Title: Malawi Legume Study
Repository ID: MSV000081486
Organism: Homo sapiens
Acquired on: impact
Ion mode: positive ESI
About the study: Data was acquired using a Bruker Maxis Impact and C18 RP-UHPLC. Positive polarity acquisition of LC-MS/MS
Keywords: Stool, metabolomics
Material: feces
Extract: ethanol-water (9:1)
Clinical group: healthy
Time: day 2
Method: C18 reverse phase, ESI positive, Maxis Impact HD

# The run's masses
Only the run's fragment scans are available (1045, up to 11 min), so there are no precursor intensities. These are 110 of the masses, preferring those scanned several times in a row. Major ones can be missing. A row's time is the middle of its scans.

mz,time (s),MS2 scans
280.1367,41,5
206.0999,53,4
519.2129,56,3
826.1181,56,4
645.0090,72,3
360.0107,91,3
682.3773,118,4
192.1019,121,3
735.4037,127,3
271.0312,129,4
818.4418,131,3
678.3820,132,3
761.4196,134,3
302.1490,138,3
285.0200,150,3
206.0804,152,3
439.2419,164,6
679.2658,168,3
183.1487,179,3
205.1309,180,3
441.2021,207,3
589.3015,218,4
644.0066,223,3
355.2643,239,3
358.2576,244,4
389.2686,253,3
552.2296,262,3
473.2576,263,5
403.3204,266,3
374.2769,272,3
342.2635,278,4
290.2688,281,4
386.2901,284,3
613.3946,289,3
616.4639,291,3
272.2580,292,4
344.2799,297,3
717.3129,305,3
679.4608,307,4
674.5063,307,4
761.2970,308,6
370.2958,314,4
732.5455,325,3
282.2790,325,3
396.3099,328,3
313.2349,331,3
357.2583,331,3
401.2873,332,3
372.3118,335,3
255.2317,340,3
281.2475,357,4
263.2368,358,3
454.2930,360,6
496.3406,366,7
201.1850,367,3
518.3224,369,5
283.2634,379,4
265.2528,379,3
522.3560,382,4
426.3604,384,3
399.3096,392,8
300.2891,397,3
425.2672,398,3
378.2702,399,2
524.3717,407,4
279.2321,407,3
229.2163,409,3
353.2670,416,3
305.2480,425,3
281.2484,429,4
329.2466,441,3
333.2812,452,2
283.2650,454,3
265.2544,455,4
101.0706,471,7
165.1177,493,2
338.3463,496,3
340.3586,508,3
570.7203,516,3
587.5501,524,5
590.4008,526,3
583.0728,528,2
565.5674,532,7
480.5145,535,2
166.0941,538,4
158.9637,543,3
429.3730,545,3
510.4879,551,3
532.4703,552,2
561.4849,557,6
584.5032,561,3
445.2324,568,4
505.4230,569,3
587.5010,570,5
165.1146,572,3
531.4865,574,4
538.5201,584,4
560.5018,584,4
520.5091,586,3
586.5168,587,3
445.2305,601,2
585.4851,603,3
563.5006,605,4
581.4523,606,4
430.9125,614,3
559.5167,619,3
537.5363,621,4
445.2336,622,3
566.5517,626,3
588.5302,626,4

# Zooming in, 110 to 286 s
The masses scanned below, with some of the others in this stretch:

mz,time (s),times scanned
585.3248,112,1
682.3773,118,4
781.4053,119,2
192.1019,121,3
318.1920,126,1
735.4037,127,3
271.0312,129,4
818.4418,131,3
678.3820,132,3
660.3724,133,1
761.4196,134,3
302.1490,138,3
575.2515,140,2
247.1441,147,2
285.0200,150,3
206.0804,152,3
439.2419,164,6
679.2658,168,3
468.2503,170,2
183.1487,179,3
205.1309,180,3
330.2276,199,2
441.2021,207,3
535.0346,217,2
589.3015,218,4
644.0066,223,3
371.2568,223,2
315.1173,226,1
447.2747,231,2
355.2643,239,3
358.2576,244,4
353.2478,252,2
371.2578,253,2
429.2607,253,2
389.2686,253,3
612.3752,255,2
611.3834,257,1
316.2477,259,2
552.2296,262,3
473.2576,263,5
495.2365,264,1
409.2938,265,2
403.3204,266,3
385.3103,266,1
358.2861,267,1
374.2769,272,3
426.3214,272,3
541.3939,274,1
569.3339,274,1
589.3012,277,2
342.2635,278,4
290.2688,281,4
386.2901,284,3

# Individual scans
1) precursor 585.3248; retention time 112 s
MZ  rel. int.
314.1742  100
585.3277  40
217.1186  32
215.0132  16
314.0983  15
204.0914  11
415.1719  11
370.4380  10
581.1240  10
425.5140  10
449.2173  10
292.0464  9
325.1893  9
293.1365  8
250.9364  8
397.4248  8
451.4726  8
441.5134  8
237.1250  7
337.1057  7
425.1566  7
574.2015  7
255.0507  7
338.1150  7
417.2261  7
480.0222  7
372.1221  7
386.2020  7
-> C26H45N6O9+; most likely C26H44N6O9 as [M+H]+. No structure assigned. Class: Polypeptides. This scan alone may not settle the call.
Peak assignments: 585.3277: C26H45N6O9+ precursor; 425.1566: C19H25N2O9+; 415.1719: C18H27N2O9+; 386.2020: C16H28N5O6+; 337.1057: C15H17N2O7+; 314.1742: C19H24NO3+; 237.1250: C12H17N2O3+
Possible structures for C26H44N6O9 [M+H]+ (probability): CC(N)C(=O)NC(C(=O)NC(C(=O)N1CCCC1C(=O)N1CCCC1C(=O)NC(C(=O)O)C(C)O)C(C)O)C(C)C (in silico) 0.14; not listed 0.86

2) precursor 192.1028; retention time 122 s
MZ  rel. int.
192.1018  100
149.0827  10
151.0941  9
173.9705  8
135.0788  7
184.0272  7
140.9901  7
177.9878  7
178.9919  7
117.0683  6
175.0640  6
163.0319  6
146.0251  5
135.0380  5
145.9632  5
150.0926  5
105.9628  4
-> The ion is C11H14NO2+. This scan alone may not settle the call.

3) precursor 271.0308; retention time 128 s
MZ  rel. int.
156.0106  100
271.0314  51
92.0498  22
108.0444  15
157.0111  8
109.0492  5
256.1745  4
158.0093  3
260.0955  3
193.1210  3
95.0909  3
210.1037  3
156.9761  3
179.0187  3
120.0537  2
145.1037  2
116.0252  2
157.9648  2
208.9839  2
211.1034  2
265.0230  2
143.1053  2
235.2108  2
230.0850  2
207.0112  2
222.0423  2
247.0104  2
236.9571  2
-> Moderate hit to sulfamethizole, Cc1nnc(NS(=O)(=O)c2ccc(N)cc2)s1; C9H10N4O2S2 as [M+H]+. The formula is firmer than the structure. Belongs to Benzene and substituted derivatives.
Peak assignments: 271.0314: C9H11N4O2S2+ precursor; 158.0093: C6H8NS2+; 156.0106: C6H6NO2S+; 108.0444: C6H6NO+; 92.0498: C6H6N+

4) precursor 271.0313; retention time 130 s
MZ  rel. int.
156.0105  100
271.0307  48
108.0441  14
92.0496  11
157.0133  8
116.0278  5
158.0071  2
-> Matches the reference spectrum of sulfamethizole. Formula C9H10N4O2S2, ion [M+H]+, structure O=S(=O)(Nc1nnc(C)s1)c1ccc(N)cc1. Compound class: Benzenoids > Benzene and substituted derivatives.
Peak assignments: 271.0307: C9H11N4O2S2+ precursor; 156.0105: C6H6NO2S+ (*S(=O)(=O)c1ccc(N)cc1); 116.0278: C3H6N3S+; 108.0441: C6H6NO+; 92.0496: C6H6N+ (*c1ccc(N)cc1)

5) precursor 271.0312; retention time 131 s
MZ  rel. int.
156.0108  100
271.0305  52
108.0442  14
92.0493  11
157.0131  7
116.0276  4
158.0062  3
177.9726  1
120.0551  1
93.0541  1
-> Putatively sulfamethizole (C9H10N4O2S2, [M+H]+): Cc1nnc(NS(=O)(=O)c2ccc(N)cc2)s1. Belongs to Benzene and substituted derivatives.
Peak assignments: 271.0305: C9H11N4O2S2+ precursor; 156.0108: C6H6NO2S+ (*S(=O)(=O)c1ccc(N)cc1); 116.0276: C3H6N3S+; 108.0442: C6H6NO+; 92.0493: C6H6N+ (*c1ccc(N)cc1)

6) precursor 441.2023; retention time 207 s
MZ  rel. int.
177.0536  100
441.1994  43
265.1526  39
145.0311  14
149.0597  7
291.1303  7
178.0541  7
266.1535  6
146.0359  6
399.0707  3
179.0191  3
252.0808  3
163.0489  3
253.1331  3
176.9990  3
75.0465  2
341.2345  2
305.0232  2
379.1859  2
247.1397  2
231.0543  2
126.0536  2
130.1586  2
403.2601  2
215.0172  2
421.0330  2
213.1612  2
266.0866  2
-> [M+H]+ of C24H28N2O6. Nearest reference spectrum Diferuloyl putrescine, COc1cc(C=CC(=O)NCCCCNC(=O)C=Cc2ccc(O)c(OC)c2)ccc1O; the fit is partial, so an isomer is as likely. Belongs to Phenols.
Peak assignments: 441.1994: C24H29N2O6+ precursor; 177.0536: C10H9O3+; 149.0597: C9H9O2+

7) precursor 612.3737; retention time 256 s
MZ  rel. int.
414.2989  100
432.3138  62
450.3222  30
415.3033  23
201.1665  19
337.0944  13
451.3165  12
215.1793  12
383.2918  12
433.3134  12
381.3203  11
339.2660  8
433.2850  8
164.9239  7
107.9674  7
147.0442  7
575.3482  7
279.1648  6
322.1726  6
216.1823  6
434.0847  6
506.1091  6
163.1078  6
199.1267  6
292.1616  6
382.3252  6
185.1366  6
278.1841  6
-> Ion formula probably C32H54NO10+.
Peak assignments: 450.3222: C26H44NO5+; 432.3138: C26H42NO4+; 414.2989: C26H40NO3+; 383.2918: C26H39O2+; 339.2660: C24H35O+; 215.1793: C16H23+; 147.0442: C9H7O2+

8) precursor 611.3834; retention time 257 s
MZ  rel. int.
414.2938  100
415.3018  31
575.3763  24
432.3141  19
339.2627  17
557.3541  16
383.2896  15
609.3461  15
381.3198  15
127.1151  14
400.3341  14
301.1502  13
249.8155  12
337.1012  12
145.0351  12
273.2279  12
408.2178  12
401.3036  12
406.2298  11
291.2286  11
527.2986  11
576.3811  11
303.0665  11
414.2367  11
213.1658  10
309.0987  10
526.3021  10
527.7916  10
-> The ion is C33H55O10+. This scan alone may not settle the call.

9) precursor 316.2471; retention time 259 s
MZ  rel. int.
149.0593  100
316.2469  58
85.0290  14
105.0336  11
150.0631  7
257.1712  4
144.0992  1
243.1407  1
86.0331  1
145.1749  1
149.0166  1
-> Ion formula probably C17H34NO4+.
Peak assignments: 316.2469: C17H34NO4+ precursor; 149.0593: C9H9O2+; 105.0336: C7H5O+; 85.0290: C4H5O2+

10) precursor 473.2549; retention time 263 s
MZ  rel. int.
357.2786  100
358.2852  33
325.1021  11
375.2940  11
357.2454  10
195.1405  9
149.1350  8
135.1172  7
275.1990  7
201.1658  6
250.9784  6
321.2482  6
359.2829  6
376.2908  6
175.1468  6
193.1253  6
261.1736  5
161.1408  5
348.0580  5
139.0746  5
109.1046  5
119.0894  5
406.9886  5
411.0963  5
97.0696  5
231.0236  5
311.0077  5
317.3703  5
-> C24H41O7S+; most likely C24H40O7S as [M+H]+. No structure assigned.

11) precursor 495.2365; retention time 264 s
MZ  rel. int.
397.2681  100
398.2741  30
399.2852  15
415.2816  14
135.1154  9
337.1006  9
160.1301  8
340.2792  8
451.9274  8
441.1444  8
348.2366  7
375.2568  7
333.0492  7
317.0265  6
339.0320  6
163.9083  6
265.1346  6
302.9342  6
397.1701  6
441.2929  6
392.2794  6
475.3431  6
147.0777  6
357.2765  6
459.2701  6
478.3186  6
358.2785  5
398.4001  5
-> Comes out with scan 10, and the two masses fit one molecule, C24H40O7S, as [M+H]+ there and [M+Na]+ here. The ion is then C24H40NaO7S+.

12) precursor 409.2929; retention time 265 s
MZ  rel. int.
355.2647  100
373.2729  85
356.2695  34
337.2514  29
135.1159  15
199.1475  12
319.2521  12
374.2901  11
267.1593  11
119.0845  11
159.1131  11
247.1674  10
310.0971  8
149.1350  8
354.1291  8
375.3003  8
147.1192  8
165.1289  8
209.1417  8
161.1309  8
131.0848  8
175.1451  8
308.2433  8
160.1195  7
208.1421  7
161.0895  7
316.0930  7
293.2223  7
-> Ion formula probably C24H41O5+. Class: Steroids and steroid derivatives.
Peak assignments: 373.2729: C24H37O3+ (loss of 2 H2O); 355.2647: C24H35O2+ (loss of 3 H2O); 337.2514: C24H33O+; 267.1593: C15H23O4+; 247.1674: C16H23O2+; 199.1475: C15H19+; 135.1159: C10H15+; 131.0848: C10H11+; 119.0845: C9H11+
Possible structures for C24H40O5 [M+H]+ (probability): Muricholic acid, CC(CCC(=O)O)C1CCC2C3C(O)C(O)C4CC(O)CCC4(C)C3CCC12C 0.12; 1,3,12-Trihydroxycholan-24-oic acid, CC(CCC(=O)O)C1CCC2C3CCC4CC(O)CC(O)C4(C)C3CC(O)C12C 0.03; not listed 0.85

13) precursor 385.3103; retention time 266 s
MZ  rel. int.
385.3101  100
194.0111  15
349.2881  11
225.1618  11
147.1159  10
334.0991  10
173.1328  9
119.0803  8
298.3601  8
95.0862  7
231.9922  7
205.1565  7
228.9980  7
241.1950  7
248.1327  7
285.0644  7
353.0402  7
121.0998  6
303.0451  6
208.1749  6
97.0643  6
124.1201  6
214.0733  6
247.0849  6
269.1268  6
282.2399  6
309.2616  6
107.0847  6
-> Ion formula probably C26H41O2+. This scan alone may not settle the call.

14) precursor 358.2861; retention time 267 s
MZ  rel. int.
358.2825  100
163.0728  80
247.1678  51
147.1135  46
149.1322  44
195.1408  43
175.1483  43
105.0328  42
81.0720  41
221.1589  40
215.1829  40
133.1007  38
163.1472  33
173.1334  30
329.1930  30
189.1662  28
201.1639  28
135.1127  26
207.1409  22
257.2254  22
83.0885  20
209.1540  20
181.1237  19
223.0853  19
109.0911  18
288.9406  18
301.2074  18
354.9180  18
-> Fragments with one fitting formula: 173.1334 C13H17+, 149.1322 C11H17+.

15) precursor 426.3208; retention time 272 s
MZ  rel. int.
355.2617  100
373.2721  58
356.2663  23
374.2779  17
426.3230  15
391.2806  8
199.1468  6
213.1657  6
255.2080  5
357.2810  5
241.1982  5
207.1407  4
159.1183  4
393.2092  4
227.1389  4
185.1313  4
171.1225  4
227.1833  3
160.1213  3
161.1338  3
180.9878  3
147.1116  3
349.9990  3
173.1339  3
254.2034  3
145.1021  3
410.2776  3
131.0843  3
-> [M+NH4]+ of C24H40O5; a weak lead is cholic acid, CC(CCC(=O)O)C1CCC2C3C(O)CC4CC(O)CCC4(C)C3CC(O)C12C or something close to it. Class: Steroids and steroid derivatives. This scan alone may not settle the call.
Peak assignments: 426.3230: C24H44NO5+ precursor; 373.2721: C24H37O3+ (loss of 2 H2O + NH3); 355.2617: C24H35O2+; 199.1468: C15H19+
Possible structures for C24H40O5 [M+NH4]+ (probability): cholic acid, CC(CCC(=O)O)C1CCC2C3C(O)CC4CC(O)CCC4(C)C3CC(O)C12C 0.18; 1,3,12-Trihydroxycholan-24-oic acid, CC(CCC(=O)O)C1CCC2C3CCC4CC(O)CC(O)C4(C)C3CC(O)C12C 0.05; avicholic acid, CC(CCC(=O)O)C1C(O)CC2C3C(O)CC4CC(O)CCC4(C)C3CCC21C 0.05; 1beta,3alpha,7alpha-Trihydroxy-5beta-cholan-24-oic Acid, CC(CCC(=O)O)C1CCC2C3C(O)CC4CC(O)CC(O)C4(C)C3CCC12C 0.04; CC(CCC(=O)O)C1C(O)CC2C3C(O)CC4CCCCC4(C)C3CC(O)C21C 0.03; not listed 0.65

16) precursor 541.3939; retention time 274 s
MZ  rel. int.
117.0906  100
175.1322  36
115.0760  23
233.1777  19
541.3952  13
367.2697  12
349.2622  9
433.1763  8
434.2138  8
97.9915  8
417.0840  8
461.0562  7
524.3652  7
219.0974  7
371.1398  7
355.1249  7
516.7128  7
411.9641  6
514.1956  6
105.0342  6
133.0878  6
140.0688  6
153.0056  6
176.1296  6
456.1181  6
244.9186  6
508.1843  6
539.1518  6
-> [M+H]+ of C27H56O10, probably PPG (9), CC(O)COC(C)COC(C)COC(C)COC(C)COC(C)COC(C)COC(C)COC(C)CO. Class: Organooxygen compounds.
Peak assignments: 541.3952: C27H57O10+ precursor; 367.2697: C18H39O7+; 175.1322: C9H19O3+; 117.0906: C6H13O2+; 115.0760: C6H11O2+; 105.0342: C7H5O+
Possible structures for C27H56O10 [M+H]+ (probability): PPG (9), CC(O)COC(C)COC(C)COC(C)COC(C)COC(C)COC(C)COC(C)COC(C)CO 0.85; not listed 0.15

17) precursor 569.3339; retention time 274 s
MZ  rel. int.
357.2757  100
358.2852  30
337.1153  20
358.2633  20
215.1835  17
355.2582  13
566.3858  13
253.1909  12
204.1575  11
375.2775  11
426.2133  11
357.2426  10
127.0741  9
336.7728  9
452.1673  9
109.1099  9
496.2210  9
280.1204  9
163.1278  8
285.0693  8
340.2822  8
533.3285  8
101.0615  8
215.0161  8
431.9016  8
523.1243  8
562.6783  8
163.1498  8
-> C30H49O10+; most likely C30H48O10 as [M+H]+. No structure assigned.

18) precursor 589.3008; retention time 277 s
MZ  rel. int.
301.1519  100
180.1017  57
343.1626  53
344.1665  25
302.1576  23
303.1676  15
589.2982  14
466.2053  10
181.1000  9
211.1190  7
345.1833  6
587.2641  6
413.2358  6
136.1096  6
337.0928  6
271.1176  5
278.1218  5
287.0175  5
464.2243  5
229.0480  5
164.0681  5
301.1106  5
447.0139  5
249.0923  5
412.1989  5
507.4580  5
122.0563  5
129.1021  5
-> Ion formula probably C33H41N4O6+. Class: Tetrapyrroles and derivatives.
Peak assignments: 589.2982: C33H41N4O6+ precursor; 466.2053: C30H28NO4+; 464.2243: C31H30NO3+; 343.1626: C14H23N4O6+; 337.0928: C17H13N4O4+; 303.1676: C12H23N4O5+; 301.1519: C12H21N4O5+; 249.0923: C17H13O2+; 181.1000: C14H13+; 180.1017: C10H14NO2+; 129.1021: C6H13N2O+
Possible structures for C33H40N4O6 [M+H]+ (probability): CCC1=C(C)C(=Cc2[nH]c(Cc3[nH]c(C=C4NC(=O)C(C)=C4CC)c(C)c3CCC(=O)O)c(CCC(=O)O)c2C)NC1=O 0.23; C=CC1=C(C)C(CC2=NC(=Cc3[nH]c(CC4NC(=O)C(C)=C4CC)c(C)c3CCC(=O)O)C(CCC(=O)O)=C2C)NC1=O 0.18; not listed 0.59

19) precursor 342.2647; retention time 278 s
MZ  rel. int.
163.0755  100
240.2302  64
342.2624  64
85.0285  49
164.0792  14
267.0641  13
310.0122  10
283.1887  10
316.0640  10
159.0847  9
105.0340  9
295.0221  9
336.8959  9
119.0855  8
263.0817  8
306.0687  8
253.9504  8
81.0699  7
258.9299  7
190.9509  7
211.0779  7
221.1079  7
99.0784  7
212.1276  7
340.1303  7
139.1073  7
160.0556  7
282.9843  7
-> Ion formula probably C19H36NO4+.
Peak assignments: 342.2624: C19H36NO4+ precursor; 283.1887: C16H27O4+ (loss of C3H9N); 212.1276: C11H18NO3+; 163.0755: C10H11O2+; 119.0855: C9H11+; 105.0340: C7H5O+; 85.0285: C4H5O2+; 81.0699: C6H9+

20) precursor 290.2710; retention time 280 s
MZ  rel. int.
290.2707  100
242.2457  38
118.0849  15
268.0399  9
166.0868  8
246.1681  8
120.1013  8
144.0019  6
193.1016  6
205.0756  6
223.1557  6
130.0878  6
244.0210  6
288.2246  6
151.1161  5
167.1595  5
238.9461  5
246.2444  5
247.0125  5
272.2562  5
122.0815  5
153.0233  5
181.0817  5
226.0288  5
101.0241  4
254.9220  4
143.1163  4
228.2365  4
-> Ion formula probably C16H36NO3+. This scan alone may not settle the call.

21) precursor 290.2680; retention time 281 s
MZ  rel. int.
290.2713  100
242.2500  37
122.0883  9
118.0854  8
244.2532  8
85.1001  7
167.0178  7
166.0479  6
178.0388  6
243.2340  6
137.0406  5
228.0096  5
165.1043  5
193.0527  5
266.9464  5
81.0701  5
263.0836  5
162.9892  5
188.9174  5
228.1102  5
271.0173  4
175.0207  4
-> Ion formula probably C16H36NO3+. This scan alone may not settle the call.

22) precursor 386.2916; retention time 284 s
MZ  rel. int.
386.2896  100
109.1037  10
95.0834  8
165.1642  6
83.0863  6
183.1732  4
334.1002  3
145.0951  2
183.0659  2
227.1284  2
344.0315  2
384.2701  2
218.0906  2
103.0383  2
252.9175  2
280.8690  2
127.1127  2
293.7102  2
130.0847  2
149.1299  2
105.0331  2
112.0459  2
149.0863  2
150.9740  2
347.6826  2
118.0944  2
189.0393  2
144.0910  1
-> Ion formula probably C21H40NO5+.

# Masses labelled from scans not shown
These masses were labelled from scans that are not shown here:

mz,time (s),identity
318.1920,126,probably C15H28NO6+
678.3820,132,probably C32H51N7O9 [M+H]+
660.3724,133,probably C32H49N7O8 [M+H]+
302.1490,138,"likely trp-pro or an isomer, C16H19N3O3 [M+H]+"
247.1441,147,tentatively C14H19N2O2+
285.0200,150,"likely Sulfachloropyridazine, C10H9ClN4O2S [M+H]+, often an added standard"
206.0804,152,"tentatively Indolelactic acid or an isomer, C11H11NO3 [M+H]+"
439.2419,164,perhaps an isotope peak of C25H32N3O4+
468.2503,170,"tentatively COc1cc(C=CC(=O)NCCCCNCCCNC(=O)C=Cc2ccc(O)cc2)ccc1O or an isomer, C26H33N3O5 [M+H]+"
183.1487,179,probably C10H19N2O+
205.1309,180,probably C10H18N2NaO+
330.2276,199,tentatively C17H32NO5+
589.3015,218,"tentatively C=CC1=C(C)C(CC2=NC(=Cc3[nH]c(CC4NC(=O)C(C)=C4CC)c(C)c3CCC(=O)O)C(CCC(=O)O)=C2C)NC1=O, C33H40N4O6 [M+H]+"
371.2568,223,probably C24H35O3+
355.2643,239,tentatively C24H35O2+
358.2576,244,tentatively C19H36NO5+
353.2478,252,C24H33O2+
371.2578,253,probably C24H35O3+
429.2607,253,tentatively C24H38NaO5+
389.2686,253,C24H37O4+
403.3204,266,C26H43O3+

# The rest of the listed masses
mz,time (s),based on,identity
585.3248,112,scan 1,probably C26H44N6O9 [M+H]+
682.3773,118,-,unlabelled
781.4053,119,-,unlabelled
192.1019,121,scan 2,probably C11H14NO2+
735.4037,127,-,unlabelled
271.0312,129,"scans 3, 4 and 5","putatively sulfamethizole, C9H10N4O2S2 [M+H]+, often an added standard"
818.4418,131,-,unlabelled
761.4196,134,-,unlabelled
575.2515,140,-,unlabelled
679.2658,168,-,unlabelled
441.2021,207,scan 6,"tentatively Diferuloyl putrescine or an isomer, C24H28N2O6 [M+H]+"
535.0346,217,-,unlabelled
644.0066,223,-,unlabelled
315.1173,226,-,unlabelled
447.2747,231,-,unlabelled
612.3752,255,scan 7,tentatively C32H54NO10+
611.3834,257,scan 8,probably C33H55O10+
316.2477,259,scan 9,tentatively C17H34NO4+
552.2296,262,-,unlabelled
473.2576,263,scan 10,probably C24H40O7S [M+H]+
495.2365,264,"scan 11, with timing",probably [M+Na]+ of the molecule that gives 473.2576 (C24H40O7S)
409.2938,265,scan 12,tentatively C24H41O5+
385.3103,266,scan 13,tentatively C26H41O2+
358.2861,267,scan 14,unlabelled
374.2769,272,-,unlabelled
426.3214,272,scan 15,"tentatively cholic acid or an isomer, C24H40O5 [M+NH4]+"
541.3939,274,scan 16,"likely PPG (9), C27H56O10 [M+H]+, usually a lab contaminant"
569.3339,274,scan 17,probably C30H48O10 [M+H]+
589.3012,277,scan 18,tentatively C33H41N4O6+
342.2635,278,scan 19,tentatively C19H36NO4+
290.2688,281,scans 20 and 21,tentatively C16H36NO3+
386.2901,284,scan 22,tentatively C21H40NO5+

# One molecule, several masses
- At 263 s, 2 masses probably come from one molecule, C24H40O7S: 473.2576 [M+H]+ and 495.2365 [M+Na]+.